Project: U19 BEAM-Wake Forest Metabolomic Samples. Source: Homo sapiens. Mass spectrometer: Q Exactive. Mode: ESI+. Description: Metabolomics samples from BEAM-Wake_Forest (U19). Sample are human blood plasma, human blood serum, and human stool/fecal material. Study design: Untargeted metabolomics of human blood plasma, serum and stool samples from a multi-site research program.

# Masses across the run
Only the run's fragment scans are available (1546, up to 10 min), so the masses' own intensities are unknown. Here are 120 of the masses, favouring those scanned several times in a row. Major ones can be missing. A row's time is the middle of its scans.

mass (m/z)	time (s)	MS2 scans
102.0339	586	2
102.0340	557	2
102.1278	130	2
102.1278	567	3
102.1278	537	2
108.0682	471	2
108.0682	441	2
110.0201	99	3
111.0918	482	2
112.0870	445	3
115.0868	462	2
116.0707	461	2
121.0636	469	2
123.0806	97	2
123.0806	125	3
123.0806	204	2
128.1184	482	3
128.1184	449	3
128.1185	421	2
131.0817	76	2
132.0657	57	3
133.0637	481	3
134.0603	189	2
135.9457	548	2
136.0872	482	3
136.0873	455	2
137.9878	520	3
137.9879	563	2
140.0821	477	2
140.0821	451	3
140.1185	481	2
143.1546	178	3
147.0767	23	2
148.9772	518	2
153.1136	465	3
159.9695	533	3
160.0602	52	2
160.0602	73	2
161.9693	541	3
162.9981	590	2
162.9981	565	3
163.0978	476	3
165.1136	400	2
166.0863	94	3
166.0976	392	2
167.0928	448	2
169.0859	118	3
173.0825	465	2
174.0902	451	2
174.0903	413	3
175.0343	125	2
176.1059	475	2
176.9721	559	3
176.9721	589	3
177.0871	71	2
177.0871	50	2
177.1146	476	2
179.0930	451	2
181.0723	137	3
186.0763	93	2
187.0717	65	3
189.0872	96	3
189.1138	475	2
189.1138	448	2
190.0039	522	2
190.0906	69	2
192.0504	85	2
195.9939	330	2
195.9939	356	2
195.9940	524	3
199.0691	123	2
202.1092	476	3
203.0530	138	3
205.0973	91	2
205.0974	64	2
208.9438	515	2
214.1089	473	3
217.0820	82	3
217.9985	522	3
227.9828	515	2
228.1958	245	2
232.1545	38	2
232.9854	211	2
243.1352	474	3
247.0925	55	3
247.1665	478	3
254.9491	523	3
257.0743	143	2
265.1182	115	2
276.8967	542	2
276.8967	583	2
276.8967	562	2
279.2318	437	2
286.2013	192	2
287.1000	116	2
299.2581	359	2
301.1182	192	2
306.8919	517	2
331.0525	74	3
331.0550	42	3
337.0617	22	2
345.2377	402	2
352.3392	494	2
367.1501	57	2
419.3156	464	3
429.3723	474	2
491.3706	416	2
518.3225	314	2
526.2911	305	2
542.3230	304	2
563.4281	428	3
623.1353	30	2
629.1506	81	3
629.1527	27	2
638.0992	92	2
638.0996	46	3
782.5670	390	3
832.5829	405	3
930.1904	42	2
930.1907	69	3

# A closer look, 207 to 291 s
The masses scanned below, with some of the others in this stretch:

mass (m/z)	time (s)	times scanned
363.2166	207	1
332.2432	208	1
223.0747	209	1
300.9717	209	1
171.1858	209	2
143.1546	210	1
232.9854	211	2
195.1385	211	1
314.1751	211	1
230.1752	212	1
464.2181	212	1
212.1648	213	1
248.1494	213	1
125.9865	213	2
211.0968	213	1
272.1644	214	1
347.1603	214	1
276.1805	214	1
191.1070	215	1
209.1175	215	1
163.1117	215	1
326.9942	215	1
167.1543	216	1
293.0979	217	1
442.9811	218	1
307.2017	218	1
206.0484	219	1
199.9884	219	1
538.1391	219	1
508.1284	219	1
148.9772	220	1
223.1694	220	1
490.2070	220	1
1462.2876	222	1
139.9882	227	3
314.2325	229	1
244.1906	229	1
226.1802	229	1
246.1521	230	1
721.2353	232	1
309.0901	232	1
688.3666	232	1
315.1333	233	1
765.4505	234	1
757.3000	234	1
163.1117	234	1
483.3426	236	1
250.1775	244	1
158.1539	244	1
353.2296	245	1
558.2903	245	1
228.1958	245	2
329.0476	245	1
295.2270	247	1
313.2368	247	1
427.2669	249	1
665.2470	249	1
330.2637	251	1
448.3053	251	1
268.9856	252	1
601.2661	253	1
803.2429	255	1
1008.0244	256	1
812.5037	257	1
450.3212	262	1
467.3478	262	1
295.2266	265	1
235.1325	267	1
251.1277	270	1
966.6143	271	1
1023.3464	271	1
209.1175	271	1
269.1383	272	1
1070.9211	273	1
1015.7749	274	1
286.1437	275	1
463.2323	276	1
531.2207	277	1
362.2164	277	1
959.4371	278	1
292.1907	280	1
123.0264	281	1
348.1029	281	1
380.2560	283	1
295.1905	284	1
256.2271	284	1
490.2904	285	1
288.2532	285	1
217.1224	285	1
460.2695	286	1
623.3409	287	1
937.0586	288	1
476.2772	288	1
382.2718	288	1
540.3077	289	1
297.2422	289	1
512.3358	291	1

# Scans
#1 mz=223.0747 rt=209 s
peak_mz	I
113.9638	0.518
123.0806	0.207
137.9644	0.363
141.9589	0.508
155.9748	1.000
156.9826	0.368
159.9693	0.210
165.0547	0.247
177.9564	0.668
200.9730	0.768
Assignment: Formula: undetermined. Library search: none.

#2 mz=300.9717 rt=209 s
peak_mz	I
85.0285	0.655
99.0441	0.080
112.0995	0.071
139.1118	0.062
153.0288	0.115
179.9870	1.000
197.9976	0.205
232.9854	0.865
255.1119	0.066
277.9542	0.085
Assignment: Likely inorganic or metal-containing ion. A better scan would help confirm this.

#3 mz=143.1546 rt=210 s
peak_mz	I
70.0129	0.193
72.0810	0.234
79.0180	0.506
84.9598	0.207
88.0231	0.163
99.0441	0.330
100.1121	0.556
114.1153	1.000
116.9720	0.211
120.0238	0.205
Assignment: C8H19N2+; most likely C8H18N2 as [M+H]+. No structure assigned.
Annotated peaks:
72.0810: C4H10N+ (C4H9N lost)
100.1121: C6H14N+ (C2H5N lost)

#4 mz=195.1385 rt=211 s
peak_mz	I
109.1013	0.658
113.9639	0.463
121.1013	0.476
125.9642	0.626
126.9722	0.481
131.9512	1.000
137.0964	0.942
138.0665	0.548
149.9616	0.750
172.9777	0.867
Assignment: Tentative composition C12H19O2+. Much of the strong signal is not assigned to this ion.

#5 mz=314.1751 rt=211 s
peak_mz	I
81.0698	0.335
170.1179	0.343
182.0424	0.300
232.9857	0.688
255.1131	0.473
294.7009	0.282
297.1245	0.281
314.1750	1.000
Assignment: Tentative composition C19H24NO3+. A better scan would help confirm this. Much of the strong signal is not assigned to this ion.

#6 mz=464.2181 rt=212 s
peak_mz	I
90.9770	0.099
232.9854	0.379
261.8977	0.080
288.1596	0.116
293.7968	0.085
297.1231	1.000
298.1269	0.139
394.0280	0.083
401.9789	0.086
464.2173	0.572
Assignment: Tentative composition C26H30N3O5+.
Annotated peaks:
288.1596: C17H22NO3+
297.1231: C17H17N2O3+
464.2173: precursor

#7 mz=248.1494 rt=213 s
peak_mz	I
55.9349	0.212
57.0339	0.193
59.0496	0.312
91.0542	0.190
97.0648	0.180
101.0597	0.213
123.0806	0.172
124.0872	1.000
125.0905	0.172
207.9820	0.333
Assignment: Tentative composition C11H22NO5+. A better scan would help confirm this.

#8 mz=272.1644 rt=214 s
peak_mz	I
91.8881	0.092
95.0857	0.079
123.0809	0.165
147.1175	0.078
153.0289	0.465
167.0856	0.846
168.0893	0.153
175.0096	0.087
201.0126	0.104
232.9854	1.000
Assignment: The ion is C17H22NO2+. Much of the strong signal is not assigned to this ion.

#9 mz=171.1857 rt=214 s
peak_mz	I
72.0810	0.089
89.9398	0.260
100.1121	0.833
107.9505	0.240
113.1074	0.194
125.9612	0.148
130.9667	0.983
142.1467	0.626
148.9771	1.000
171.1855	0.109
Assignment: The ion is C10H23N2+. A better scan would help confirm this. Much of the strong signal is not assigned to this ion.

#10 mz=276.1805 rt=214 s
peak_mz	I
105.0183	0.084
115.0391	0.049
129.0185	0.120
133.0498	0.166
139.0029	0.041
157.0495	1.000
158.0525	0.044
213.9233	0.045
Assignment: Tentative composition C13H26NO5+. A better scan would help confirm this. Much of the strong signal is not assigned to this ion.

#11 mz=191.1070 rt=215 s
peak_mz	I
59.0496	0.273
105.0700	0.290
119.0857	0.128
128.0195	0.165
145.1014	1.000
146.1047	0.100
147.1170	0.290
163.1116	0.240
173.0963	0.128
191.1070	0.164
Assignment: C12H15O2+; most likely C12H14O2 as [M+H]+. No structure assigned.
Annotated peaks:
59.0496: C3H7O+
105.0700: C8H9+ (C4H6O2 lost)
119.0857: C9H11+ (C3H4O2 lost)
145.1014: C11H13+ (CH2O2 lost)
147.1170: C11H15+ (CO2 lost)
163.1116: C11H15O+ (CO lost)
173.0963: C12H13O+ (H2O lost)
191.1070: precursor

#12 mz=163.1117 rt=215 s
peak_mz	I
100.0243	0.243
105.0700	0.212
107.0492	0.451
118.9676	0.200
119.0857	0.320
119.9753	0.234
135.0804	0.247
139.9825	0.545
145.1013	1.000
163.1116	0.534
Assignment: C11H15O+; most likely C11H14O as [M+H]+. No structure assigned.
Annotated peaks:
105.0700: C8H9+ (C3H6O lost)
107.0492: C7H7O+ (C4H8 lost)
119.0857: C9H11+ (C2H4O lost)
135.0804: C9H11O+ (C2H4 lost)
145.1013: C11H13+ (H2O lost)
163.1116: precursor
Chance of each structure for C11H14O [M+H]+:
CC1=CC2=CC(=O)CCC2CC1 (19%)
8-methyl-4,4a,5,6-tetrahydro-3H-naphthalen-2-one, CC1=CCCC2CCC(=O)C=C12 (9%)
4a-methyl-1,5,8,8a-tetrahydronaphthalen-2-one, CC12C=CC(=O)CC1CC=CC2 (6%)
other (66%)

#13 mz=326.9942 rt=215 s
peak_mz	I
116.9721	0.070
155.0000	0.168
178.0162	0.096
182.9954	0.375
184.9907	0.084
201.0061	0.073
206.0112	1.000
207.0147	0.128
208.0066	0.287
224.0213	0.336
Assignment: Formula: undetermined. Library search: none.

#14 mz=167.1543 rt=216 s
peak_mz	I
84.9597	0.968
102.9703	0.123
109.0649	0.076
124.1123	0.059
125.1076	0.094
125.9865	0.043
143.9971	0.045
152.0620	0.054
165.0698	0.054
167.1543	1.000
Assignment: Tentative composition C10H19N2+. This spectrum alone may not be enough to confirm it.

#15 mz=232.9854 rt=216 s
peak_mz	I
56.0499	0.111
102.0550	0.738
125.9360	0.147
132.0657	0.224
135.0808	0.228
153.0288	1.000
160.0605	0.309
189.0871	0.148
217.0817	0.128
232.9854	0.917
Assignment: Precursor loses SO3 to 153.0288. Formula: undetermined. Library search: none.

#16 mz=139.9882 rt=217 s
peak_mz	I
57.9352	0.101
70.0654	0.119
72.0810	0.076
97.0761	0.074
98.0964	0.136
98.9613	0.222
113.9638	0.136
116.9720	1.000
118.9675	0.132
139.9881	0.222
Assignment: Likely inorganic or metal-containing ion.

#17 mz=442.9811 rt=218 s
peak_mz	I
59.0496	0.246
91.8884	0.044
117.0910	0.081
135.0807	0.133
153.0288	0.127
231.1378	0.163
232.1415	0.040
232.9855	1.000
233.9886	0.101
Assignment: Likely inorganic or metal-containing ion. A better scan would help confirm this.

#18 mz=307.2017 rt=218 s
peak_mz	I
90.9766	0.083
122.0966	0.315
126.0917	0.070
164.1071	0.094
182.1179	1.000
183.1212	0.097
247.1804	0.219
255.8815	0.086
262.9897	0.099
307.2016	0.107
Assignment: C17H27N2O3+; most likely C17H26N2O3 as [M+H]+. No structure assigned. A better scan would help confirm this.
Annotated peaks:
122.0966: C8H12N+
126.0917: C7H12NO+
164.1071: C10H14NO+
182.1179: C10H16NO2+
247.1804: C15H23N2O+ (C2H4O2 lost)
307.2016: precursor

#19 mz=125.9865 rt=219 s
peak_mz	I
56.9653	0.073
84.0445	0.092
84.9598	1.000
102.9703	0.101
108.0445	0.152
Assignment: Likely calcium adduct ion: CaC3H4NO2+.

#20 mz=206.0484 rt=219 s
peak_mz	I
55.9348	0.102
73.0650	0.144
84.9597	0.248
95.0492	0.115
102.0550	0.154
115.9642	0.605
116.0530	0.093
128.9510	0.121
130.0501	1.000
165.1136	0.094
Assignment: Small ions: 130.0501 C5H8NO3+, 102.0550 C4H8NO2+, 95.0492 C6H7O+, 73.0650 C4H9O+. Formula: undetermined. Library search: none.

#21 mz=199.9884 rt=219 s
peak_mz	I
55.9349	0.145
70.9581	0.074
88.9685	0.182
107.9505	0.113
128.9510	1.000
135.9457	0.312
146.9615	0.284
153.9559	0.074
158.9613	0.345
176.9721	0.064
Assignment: Likely inorganic or metal-containing ion.

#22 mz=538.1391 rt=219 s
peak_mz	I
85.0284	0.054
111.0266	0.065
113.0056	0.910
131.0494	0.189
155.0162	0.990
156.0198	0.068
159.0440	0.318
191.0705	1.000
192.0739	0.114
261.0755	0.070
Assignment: Small ions: 85.0284 C4H5O2+. Formula: undetermined. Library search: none.

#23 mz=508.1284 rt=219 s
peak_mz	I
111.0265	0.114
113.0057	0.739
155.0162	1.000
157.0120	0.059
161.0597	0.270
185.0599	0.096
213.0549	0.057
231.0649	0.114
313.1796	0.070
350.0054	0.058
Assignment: Formula: undetermined. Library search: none.

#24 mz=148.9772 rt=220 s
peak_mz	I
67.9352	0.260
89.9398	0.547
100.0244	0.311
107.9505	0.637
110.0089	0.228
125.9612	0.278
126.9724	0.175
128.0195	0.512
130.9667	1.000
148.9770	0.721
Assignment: Likely inorganic or metal-containing ion.

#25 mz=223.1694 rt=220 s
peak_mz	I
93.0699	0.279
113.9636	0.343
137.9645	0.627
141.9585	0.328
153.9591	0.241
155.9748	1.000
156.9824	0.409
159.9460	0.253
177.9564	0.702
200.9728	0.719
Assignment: Tentative composition C14H23O2+. Much of the strong signal is not assigned to this ion.

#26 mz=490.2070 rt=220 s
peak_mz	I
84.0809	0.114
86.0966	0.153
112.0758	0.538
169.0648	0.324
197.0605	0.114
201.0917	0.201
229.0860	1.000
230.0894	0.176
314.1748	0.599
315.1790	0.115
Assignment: C25H32NO9+; most likely C25H31NO9 as [M+H]+. No structure assigned. Class: Organooxygen compounds.
Annotated peaks:
84.0809: C5H10N+
86.0966: C5H12N+
112.0758: C6H10NO+
169.0648: C12H9O+
197.0605: C13H9O2+
201.0917: C13H13O2+
229.0860: C14H13O3+
314.1748: C19H24NO3+
Chance of each structure for C25H31NO9 [M+H]+:
COc1cc(C=CC=CC=CC(=O)N2CCCCC2)ccc1OC1OC(C(=O)O)C(O)C(O)C1O (in silico) (15%)
other (85%)

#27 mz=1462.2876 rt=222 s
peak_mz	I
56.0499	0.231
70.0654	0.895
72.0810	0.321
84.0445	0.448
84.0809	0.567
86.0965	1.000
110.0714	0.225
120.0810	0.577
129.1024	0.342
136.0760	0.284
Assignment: Small ions: 136.0760 C8H10NO+, 129.1024 C6H13N2O+, 120.0810 C8H10N+, 110.0714 C5H8N3+, 86.0965 C5H12N+, 84.0809 C5H10N+, 84.0445 C4H6NO+, 72.0810 C4H10N+, 70.0654 C4H8N+, 56.0499 C3H6N+. Often a marker: 136.0760 (tyrosine immonium), 120.0810 (phenylalanine immonium), 110.0714 (histidine immonium); isomers are possible. Formula: undetermined. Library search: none.

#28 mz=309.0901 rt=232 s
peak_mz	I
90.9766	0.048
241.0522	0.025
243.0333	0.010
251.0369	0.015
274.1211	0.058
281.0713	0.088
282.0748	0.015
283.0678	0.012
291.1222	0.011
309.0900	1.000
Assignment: Tentatively alprazolam, Cc1nnc2n1-c1ccc(Cl)cc1C(c1ccccc1)=NC2 (C17H13ClN4, [M+H]+). Class: Benzodiazepines. A better scan would help confirm this.
Annotated peaks:
241.0522: C14H10ClN2+ (C3H4N2 lost)
251.0369: C15H8ClN2+ (C2H6N2 lost)
274.1211: C17H14N4+•
281.0713: C16H12ClN3+•
309.0900: precursor
Chance of each structure for C17H13ClN4 [M+H]+:
alprazolam, Cc1nnc2n1-c1ccc(Cl)cc1C(c1ccccc1)=NC2 (60%)
other (40%)

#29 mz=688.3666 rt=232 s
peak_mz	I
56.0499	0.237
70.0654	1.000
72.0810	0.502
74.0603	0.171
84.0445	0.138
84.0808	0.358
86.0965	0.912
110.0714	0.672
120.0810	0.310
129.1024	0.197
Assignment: Small ions: 129.1024 C6H13N2O+, 120.0810 C8H10N+, 110.0714 C5H8N3+, 86.0965 C5H12N+, 84.0808 C5H10N+, 84.0445 C4H6NO+, 74.0603 C3H8NO+, 72.0810 C4H10N+, 70.0654 C4H8N+, 56.0499 C3H6N+. Often a marker: 120.0810 (phenylalanine immonium), 110.0714 (histidine immonium), 86.0965 (leucine or isoleucine immonium); isomers are possible. Formula: undetermined. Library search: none.

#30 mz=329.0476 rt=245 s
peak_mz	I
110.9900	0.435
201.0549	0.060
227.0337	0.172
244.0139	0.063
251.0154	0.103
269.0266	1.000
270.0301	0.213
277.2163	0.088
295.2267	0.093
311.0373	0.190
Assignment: Tentative composition C17H13O5S+.
Annotated peaks:
110.9900: C5H3OS+
201.0549: C12H9O3+
227.0337: C13H7O4+
269.0266: C15H9O3S+ (C2H4O2 lost)
311.0373: C17H11O4S+ (H2O lost)
Chance of each structure for C17H12O5S [M+H]+:
O=C(O)CC(C1=C(O)C(=O)c2ccccc2C1=O)c1ccsc1 (in silico) (13%)
other (87%)

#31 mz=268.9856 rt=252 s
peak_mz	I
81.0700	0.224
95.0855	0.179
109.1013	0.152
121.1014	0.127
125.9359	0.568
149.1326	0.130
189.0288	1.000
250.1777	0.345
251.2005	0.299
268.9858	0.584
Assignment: Precursor loses SO3 to 189.0288. Formula: undetermined. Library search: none.

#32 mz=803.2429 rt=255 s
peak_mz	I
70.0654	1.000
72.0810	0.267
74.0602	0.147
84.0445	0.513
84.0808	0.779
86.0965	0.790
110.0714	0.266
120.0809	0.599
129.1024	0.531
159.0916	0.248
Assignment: Small ions: 159.0916 C10H11N2+, 129.1024 C6H13N2O+, 120.0809 C8H10N+, 110.0714 C5H8N3+, 86.0965 C5H12N+, 84.0808 C5H10N+, 84.0445 C4H6NO+, 74.0602 C3H8NO+, 72.0810 C4H10N+, 70.0654 C4H8N+. Often a marker: 159.0916 (tryptophan immonium), 120.0809 (phenylalanine immonium), 110.0714 (histidine immonium); isomers are possible. Formula: undetermined. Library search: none.

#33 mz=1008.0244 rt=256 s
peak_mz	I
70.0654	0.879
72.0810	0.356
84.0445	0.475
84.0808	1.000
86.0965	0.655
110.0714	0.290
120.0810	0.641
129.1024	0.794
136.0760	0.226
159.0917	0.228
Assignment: Small ions: 159.0917 C10H11N2+, 136.0760 C8H10NO+, 129.1024 C6H13N2O+, 120.0810 C8H10N+, 110.0714 C5H8N3+, 86.0965 C5H12N+, 84.0808 C5H10N+, 84.0445 C4H6NO+, 72.0810 C4H10N+, 70.0654 C4H8N+. Often a marker: 159.0917 (tryptophan immonium), 136.0760 (tyrosine immonium), 120.0810 (phenylalanine immonium); isomers are possible. Formula: undetermined. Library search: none.

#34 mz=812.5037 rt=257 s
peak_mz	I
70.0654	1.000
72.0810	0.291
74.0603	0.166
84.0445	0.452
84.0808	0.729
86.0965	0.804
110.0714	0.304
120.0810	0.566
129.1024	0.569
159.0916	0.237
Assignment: Small ions: 159.0916 C10H11N2+, 129.1024 C6H13N2O+, 120.0810 C8H10N+, 110.0714 C5H8N3+, 86.0965 C5H12N+, 84.0808 C5H10N+, 84.0445 C4H6NO+, 74.0603 C3H8NO+, 72.0810 C4H10N+, 70.0654 C4H8N+. Often a marker: 159.0916 (tryptophan immonium), 120.0810 (phenylalanine immonium), 110.0714 (histidine immonium); isomers are possible. Formula: undetermined. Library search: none.

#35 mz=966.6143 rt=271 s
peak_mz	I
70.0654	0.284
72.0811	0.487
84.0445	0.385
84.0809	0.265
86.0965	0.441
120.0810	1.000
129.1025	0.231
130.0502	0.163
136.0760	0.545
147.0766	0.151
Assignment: Small ions: 147.0766 C5H11N2O3+, 136.0760 C8H10NO+, 130.0502 C5H8NO3+, 129.1025 C6H13N2O+, 120.0810 C8H10N+, 86.0965 C5H12N+, 84.0809 C5H10N+, 84.0445 C4H6NO+, 72.0811 C4H10N+, 70.0654 C4H8N+. Often a marker: 136.0760 (tyrosine immonium), 120.0810 (phenylalanine immonium), 86.0965 (leucine or isoleucine immonium); isomers are possible. Formula: undetermined. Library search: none.

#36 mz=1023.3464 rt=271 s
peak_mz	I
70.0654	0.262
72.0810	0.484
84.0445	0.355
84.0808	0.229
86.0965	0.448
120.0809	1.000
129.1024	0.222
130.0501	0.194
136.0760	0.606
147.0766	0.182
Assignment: Small ions: 147.0766 C5H11N2O3+, 136.0760 C8H10NO+, 130.0501 C5H8NO3+, 129.1024 C6H13N2O+, 120.0809 C8H10N+, 86.0965 C5H12N+, 84.0808 C5H10N+, 84.0445 C4H6NO+, 72.0810 C4H10N+, 70.0654 C4H8N+. Often a marker: 136.0760 (tyrosine immonium), 120.0809 (phenylalanine immonium), 86.0965 (leucine or isoleucine immonium); isomers are possible. Formula: undetermined. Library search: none.

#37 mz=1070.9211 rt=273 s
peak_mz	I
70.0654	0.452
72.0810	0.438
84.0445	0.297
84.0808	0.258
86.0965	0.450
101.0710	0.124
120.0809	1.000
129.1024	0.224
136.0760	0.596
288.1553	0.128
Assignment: Small ions: 136.0760 C8H10NO+, 129.1024 C6H13N2O+, 120.0809 C8H10N+, 101.0710 C4H9N2O+, 86.0965 C5H12N+, 84.0808 C5H10N+, 84.0445 C4H6NO+, 72.0810 C4H10N+, 70.0654 C4H8N+. Often a marker: 136.0760 (tyrosine immonium), 120.0809 (phenylalanine immonium), 86.0965 (leucine or isoleucine immonium); isomers are possible. Formula: undetermined. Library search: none.

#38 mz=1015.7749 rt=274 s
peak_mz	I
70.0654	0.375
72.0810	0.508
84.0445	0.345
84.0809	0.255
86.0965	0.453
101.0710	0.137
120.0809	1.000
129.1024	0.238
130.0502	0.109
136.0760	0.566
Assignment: Small ions: 136.0760 C8H10NO+, 130.0502 C5H8NO3+, 129.1024 C6H13N2O+, 120.0809 C8H10N+, 101.0710 C4H9N2O+, 86.0965 C5H12N+, 84.0809 C5H10N+, 84.0445 C4H6NO+, 72.0810 C4H10N+, 70.0654 C4H8N+. Often a marker: 136.0760 (tyrosine immonium), 120.0809 (phenylalanine immonium), 86.0965 (leucine or isoleucine immonium); isomers are possible. Formula: undetermined. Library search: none.

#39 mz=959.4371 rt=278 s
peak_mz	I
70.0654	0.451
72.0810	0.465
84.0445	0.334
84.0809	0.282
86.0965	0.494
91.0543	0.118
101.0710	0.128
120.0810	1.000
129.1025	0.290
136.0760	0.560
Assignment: Small ions: 136.0760 C8H10NO+, 129.1025 C6H13N2O+, 120.0810 C8H10N+, 101.0710 C4H9N2O+, 91.0543 C7H7+, 86.0965 C5H12N+, 84.0809 C5H10N+, 84.0445 C4H6NO+, 72.0810 C4H10N+, 70.0654 C4H8N+. Often a marker: 136.0760 (tyrosine immonium), 120.0810 (phenylalanine immonium), 86.0965 (leucine or isoleucine immonium); isomers are possible. Formula: undetermined. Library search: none.

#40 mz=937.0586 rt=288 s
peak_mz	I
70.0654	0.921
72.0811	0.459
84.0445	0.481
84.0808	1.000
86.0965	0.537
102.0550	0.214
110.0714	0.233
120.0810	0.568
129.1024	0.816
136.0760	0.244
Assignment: Small ions: 136.0760 C8H10NO+, 129.1024 C6H13N2O+, 120.0810 C8H10N+, 110.0714 C5H8N3+, 102.0550 C4H8NO2+, 86.0965 C5H12N+, 84.0808 C5H10N+, 84.0445 C4H6NO+, 72.0811 C4H10N+, 70.0654 C4H8N+. Often a marker: 136.0760 (tyrosine immonium), 120.0810 (phenylalanine immonium), 110.0714 (histidine immonium); isomers are possible. Formula: undetermined. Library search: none.

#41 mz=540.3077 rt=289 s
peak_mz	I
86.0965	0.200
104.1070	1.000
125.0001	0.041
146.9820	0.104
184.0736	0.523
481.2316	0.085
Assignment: C26H48NNaO7P+; most likely C26H48NO7P as [M+Na]+. No structure assigned. Class: Glycerophospholipids.
Annotated peaks:
86.0965: C5H12N+
104.1070: C5H14NO+
146.9820: C2H5NaO4P+
481.2316: C23H39NaO7P+ (C3H9N lost)

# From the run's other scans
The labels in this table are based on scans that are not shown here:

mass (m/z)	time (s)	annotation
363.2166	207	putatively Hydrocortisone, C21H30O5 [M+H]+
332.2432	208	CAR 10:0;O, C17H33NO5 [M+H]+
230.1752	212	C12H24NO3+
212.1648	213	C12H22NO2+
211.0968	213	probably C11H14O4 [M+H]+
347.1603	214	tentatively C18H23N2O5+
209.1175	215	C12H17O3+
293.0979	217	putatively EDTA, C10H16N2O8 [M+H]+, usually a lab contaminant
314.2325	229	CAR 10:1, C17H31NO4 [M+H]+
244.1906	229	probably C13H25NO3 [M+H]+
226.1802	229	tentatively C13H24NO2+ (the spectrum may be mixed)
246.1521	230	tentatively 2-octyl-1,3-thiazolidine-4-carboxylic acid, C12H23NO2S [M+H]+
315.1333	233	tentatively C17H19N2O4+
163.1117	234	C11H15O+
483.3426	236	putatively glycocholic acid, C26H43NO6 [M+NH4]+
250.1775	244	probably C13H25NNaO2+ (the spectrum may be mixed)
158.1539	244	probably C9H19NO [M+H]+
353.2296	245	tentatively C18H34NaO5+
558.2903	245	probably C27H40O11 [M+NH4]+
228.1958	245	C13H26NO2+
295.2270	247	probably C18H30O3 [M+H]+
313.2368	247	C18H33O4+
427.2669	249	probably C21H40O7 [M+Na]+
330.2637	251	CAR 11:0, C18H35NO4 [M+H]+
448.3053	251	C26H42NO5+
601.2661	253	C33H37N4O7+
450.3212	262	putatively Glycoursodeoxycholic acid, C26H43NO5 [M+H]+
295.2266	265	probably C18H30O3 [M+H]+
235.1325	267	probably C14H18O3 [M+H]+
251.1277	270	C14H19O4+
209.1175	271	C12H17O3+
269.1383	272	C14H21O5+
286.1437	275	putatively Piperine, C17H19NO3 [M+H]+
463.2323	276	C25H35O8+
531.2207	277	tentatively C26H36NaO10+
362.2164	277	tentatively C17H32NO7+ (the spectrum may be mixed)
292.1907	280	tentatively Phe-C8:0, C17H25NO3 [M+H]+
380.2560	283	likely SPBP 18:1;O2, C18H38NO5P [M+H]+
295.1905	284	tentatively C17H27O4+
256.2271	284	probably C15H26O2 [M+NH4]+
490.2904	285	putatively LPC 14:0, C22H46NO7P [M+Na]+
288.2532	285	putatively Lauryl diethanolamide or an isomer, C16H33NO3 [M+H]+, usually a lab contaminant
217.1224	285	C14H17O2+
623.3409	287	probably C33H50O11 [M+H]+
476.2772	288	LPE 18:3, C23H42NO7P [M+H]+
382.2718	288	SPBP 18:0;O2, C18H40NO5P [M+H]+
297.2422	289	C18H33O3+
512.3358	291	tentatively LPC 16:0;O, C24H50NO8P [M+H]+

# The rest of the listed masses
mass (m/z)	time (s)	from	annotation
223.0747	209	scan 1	unassigned
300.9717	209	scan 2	probably an inorganic or metal-containing ion
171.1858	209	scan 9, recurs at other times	probably C10H23N2+ (the spectrum may be mixed) (perhaps background, or a peak's tail)
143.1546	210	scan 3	probably C8H18N2 [M+H]+
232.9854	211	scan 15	unassigned
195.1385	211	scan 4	tentatively C12H19O2+ (the spectrum may be mixed)
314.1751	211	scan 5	tentatively C19H24NO3+ (the spectrum may be mixed)
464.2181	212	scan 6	tentatively C26H30N3O5+
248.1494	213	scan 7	tentatively C11H22NO5+
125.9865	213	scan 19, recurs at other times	probably a calcium adduct ion (perhaps background, or a peak's tail)
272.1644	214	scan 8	probably C17H22NO2+ (the spectrum may be mixed)
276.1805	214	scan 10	tentatively C13H26NO5+ (the spectrum may be mixed)
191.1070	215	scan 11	probably C12H14O2 [M+H]+
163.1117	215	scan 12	probably C11H14O [M+H]+
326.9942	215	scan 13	unassigned
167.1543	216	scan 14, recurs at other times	tentatively C10H19N2+ (perhaps background, or a peak's tail)
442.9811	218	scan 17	probably an inorganic or metal-containing ion
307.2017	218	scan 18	probably C17H26N2O3 [M+H]+
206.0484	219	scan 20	unassigned
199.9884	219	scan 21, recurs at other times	probably an inorganic or metal-containing ion (perhaps background, or a peak's tail)
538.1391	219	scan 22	unassigned
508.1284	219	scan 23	unassigned
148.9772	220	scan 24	probably an inorganic or metal-containing ion
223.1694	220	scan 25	tentatively C14H23O2+ (the spectrum may be mixed)
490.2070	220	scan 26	probably C25H31NO9 [M+H]+
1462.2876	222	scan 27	unassigned
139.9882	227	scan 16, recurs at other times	probably an inorganic or metal-containing ion (perhaps background, or a peak's tail)
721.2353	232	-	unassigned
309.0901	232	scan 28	tentatively alprazolam, C17H13ClN4 [M+H]+
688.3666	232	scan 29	unassigned
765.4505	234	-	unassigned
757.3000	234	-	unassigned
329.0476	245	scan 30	tentatively C17H13O5S+
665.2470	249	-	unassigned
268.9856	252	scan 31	unassigned
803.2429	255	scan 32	unassigned
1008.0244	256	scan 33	unassigned
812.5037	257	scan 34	unassigned
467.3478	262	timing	probably [M+NH4]+ of the molecule that gives 450.3212 (putatively Glycoursodeoxycholic acid)
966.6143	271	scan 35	unassigned
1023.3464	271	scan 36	unassigned
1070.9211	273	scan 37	unassigned
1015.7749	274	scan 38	unassigned
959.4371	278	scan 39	unassigned
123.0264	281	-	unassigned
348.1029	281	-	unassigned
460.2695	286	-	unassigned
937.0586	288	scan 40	unassigned
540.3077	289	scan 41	probably C26H48NO7P [M+Na]+

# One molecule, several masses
- At 262 s, 2 masses probably come from one molecule, putatively Glycoursodeoxycholic acid (C26H43NO5): 450.3212 [M+H]+ and 467.3478 [M+NH4]+.